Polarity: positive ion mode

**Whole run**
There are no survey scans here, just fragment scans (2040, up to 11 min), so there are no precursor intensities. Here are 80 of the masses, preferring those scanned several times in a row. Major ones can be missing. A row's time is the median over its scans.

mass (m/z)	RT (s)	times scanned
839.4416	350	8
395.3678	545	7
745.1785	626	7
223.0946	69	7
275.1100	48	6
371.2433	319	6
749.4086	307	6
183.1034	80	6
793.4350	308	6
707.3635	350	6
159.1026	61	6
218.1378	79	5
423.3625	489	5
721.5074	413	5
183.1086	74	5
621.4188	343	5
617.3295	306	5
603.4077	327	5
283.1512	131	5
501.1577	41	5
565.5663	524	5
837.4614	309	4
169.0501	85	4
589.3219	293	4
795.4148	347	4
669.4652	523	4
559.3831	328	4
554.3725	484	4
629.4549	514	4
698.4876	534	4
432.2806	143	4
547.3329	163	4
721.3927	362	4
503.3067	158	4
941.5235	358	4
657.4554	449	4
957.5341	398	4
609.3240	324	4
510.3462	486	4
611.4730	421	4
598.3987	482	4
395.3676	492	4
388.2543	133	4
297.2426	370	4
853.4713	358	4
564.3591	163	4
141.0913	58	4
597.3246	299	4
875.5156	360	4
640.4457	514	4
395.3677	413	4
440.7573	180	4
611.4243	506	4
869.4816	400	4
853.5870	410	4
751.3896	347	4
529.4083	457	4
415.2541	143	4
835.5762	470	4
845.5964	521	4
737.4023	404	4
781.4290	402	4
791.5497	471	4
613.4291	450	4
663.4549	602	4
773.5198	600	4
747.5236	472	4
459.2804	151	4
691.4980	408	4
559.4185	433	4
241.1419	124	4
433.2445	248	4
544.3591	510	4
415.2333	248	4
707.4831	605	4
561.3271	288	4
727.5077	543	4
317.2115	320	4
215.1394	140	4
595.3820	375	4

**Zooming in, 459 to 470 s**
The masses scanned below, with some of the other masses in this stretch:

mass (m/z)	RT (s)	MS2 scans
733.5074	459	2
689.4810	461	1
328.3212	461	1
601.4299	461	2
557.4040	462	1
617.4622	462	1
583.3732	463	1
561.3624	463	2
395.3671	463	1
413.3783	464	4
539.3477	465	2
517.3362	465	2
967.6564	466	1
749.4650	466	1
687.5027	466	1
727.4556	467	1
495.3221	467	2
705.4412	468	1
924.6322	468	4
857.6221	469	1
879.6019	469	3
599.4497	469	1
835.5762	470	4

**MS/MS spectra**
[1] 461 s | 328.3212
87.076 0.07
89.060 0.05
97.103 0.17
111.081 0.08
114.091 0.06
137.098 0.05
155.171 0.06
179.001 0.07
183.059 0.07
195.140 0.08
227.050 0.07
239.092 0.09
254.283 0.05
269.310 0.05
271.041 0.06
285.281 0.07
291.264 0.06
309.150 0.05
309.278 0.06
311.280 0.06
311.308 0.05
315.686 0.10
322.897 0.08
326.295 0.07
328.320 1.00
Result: Ion formula probably C20H42NO2+.

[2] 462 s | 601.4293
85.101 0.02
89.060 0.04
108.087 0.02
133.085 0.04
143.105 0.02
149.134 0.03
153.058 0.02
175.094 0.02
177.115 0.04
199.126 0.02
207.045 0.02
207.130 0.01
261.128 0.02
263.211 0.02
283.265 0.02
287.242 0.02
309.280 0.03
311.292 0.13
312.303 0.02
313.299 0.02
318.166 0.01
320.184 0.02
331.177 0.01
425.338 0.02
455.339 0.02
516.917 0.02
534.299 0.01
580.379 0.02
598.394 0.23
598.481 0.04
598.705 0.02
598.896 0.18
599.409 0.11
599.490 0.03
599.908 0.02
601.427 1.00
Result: Fragments with one fitting formula: 89.060 C4H9O2+, 85.101 C6H13+. No formula scored well. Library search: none.

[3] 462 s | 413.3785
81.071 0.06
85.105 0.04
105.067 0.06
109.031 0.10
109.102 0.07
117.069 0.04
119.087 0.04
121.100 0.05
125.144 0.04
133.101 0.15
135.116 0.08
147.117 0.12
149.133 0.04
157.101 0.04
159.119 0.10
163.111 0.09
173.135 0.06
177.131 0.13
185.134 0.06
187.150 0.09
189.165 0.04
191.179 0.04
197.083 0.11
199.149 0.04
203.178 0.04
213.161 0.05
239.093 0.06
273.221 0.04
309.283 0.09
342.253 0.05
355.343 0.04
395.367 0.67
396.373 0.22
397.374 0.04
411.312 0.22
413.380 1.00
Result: Losses from the precursor: H2O to 395.367. Fragments with one fitting formula: 157.101 C12H13+, 149.133 C11H17+, 147.117 C11H15+, 135.116 C10H15+, 117.069 C9H9+. No formula scored well. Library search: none.

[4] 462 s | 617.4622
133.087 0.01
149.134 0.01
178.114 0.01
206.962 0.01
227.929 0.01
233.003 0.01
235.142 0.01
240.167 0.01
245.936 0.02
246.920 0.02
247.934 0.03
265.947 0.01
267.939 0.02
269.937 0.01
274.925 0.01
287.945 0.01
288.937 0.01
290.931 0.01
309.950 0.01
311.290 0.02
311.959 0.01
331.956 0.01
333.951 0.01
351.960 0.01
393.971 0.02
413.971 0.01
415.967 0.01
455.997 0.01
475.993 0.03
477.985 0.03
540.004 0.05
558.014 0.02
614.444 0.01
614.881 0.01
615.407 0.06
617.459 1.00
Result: Ion formula probably C32H66NaO9+. This ion alone may not settle the call.

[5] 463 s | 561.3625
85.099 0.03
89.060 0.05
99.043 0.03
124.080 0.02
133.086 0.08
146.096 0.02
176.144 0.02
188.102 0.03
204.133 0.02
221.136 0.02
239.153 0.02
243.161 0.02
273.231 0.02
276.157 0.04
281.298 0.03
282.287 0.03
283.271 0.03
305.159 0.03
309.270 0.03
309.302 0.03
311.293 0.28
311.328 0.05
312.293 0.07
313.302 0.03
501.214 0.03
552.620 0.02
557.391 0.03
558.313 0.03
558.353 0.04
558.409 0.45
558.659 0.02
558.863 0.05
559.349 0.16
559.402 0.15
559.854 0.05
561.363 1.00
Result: Fragments with one fitting formula: 89.060 C4H9O2+. No formula scored well. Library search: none.

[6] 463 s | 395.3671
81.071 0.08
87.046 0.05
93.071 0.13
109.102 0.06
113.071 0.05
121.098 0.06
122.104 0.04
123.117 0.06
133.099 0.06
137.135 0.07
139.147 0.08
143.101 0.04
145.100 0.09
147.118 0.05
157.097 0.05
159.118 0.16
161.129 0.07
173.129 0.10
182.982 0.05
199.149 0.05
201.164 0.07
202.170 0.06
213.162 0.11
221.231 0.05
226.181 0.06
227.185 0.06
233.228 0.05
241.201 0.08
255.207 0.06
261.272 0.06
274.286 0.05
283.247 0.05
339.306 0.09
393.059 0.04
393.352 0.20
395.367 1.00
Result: Ion formula probably C29H47+.

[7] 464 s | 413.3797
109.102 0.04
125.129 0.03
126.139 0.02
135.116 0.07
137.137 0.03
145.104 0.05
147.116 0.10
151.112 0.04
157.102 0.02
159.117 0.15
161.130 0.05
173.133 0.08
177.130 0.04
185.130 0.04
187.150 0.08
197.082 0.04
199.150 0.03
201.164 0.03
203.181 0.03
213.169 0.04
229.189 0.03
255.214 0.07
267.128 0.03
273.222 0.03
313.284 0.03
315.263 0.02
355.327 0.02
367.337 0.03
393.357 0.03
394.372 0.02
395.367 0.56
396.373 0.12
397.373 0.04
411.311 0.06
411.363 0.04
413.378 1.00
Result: The ion is C29H49O+. A better scan would help confirm this.
Peaks: 135.116 = C10H15+; 147.116 = C11H15+; 151.112 = C10H15O+; 157.102 = C12H13+; 159.117 = C12H15+; 173.133 = C13H17+; 201.164 = C15H21+; 367.337 = C27H43+ (C2H6O lost); 395.367 = C29H47+ (H2O lost); 413.378 = C29H49O+ precursor
Chance of each structure: 0.08 CC(C)CCCC(C)C1CCC2C3=CC=C4CCC(O)CCC4(C)C(CCC21C)C3 as [M+H]+; 0.06 Ikshusterol, CCC(CCC(C)C1CCC2C3C(O)C=C4CC(O)CCC4(C)C3CCC12C)C(C)C as [M+H-H2O]+; 0.04 C=C(CCC(C)C1CCC2(C)C3=C(CCC12C)C1(C)C(O)CCCC1CC3)C(C)C as [M+H]+; 0.82 other

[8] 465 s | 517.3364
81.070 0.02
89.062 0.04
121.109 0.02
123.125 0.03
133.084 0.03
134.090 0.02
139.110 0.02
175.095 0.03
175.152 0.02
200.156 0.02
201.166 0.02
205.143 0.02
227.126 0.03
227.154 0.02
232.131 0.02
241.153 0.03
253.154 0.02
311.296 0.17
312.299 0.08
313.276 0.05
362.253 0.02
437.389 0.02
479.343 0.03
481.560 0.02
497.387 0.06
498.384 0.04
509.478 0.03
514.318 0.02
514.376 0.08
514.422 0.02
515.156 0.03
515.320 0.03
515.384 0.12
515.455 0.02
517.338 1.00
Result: Ion formula probably C27H49O9+. A better scan would help confirm this.

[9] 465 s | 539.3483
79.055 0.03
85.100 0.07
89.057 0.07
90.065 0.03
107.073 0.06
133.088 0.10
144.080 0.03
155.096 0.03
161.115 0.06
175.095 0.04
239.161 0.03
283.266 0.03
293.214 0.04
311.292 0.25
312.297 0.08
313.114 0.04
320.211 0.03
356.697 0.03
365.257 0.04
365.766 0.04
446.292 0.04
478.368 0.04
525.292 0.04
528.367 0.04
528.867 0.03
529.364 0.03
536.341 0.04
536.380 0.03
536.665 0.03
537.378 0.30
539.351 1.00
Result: Fragments with one fitting formula: 144.080 C10H10N+, 85.100 C6H13+, 79.055 C6H7+. No formula scored well. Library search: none.

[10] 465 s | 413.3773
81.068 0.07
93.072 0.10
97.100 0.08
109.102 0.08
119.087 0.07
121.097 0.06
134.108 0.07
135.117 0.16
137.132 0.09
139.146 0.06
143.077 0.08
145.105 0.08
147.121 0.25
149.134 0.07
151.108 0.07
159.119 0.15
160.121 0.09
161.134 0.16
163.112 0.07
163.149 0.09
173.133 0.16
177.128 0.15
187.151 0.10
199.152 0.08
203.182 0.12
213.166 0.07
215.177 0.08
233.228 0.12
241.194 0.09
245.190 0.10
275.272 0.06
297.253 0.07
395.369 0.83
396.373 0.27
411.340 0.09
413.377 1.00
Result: The ion is C29H49O+.

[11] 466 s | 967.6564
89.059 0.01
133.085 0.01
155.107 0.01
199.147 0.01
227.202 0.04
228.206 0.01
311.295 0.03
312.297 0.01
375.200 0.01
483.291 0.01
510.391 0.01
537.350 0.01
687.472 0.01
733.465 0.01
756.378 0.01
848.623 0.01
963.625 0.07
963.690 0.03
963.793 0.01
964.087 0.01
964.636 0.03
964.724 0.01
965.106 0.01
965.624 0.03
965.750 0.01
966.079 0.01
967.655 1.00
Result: Ion formula probably C48H96NaO17+. This ion alone may not settle the call.

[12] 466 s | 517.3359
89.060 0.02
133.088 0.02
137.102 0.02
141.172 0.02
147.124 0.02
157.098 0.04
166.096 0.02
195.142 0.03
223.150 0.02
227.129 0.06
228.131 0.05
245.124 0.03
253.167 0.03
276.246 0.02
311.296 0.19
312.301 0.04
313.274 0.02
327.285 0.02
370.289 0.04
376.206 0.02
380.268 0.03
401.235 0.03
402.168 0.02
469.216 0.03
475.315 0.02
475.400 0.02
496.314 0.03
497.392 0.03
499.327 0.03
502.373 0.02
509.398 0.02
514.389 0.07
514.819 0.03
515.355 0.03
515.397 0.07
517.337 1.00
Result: Ion formula probably C27H49O9+. A better scan would help confirm this.

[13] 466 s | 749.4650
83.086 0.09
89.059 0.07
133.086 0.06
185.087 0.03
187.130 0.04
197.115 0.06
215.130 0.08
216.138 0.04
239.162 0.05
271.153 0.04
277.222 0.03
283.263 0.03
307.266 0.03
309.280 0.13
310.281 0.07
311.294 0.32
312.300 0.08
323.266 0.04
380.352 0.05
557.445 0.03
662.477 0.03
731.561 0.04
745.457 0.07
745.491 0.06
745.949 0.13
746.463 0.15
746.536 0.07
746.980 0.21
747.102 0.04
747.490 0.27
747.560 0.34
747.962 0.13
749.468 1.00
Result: Fragments with one fitting formula: 89.059 C4H9O2+, 83.086 C6H11+. No formula scored well. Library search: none.

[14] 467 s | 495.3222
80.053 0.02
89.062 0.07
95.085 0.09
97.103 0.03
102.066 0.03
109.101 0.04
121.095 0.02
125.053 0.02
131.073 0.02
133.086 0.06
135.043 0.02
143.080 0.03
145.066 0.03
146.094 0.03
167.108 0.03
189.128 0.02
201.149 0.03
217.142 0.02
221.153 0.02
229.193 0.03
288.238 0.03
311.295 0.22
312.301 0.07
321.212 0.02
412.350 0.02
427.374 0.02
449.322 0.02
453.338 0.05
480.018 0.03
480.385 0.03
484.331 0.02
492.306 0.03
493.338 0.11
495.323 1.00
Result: Fragments with one fitting formula: 109.101 C8H13+, 102.066 C3H8N3O+, 95.085 C7H11+. No formula scored well. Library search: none.

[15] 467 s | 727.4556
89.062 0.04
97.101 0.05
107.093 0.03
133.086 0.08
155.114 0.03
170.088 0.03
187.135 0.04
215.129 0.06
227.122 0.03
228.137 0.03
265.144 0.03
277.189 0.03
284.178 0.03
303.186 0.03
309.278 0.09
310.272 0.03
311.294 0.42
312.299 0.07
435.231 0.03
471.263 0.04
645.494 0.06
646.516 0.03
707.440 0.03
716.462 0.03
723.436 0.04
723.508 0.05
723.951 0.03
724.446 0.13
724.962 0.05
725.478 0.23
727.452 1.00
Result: Fragments with one fitting formula: 97.101 C7H13+. No formula scored well. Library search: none.

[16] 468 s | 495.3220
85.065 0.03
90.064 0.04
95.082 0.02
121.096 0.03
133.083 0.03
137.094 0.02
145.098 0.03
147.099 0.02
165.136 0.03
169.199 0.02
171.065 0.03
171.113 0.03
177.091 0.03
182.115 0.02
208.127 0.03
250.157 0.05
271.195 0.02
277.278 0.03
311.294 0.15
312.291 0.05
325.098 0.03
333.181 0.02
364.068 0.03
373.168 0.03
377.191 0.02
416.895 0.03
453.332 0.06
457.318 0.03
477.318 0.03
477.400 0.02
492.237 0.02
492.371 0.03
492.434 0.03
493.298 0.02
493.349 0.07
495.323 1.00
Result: Fragments with one fitting formula: 121.096 C4H13N2O2+, 85.065 C5H9O+. No formula scored well. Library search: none.

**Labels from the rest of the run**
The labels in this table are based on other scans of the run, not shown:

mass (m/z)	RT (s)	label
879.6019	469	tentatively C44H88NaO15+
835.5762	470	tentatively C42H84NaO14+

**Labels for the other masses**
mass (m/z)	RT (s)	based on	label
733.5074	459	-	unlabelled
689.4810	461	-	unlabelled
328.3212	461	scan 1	tentatively C20H42NO2+
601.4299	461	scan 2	unlabelled
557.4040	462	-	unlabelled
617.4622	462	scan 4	tentatively C32H66NaO9+
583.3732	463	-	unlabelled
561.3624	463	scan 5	unlabelled
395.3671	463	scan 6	tentatively C29H47+
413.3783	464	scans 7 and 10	probably C29H49O+
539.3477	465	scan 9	unlabelled
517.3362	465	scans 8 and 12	tentatively C27H49O9+
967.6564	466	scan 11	tentatively C48H96NaO17+
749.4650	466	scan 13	unlabelled
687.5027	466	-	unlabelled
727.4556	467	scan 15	unlabelled
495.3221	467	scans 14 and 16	unlabelled
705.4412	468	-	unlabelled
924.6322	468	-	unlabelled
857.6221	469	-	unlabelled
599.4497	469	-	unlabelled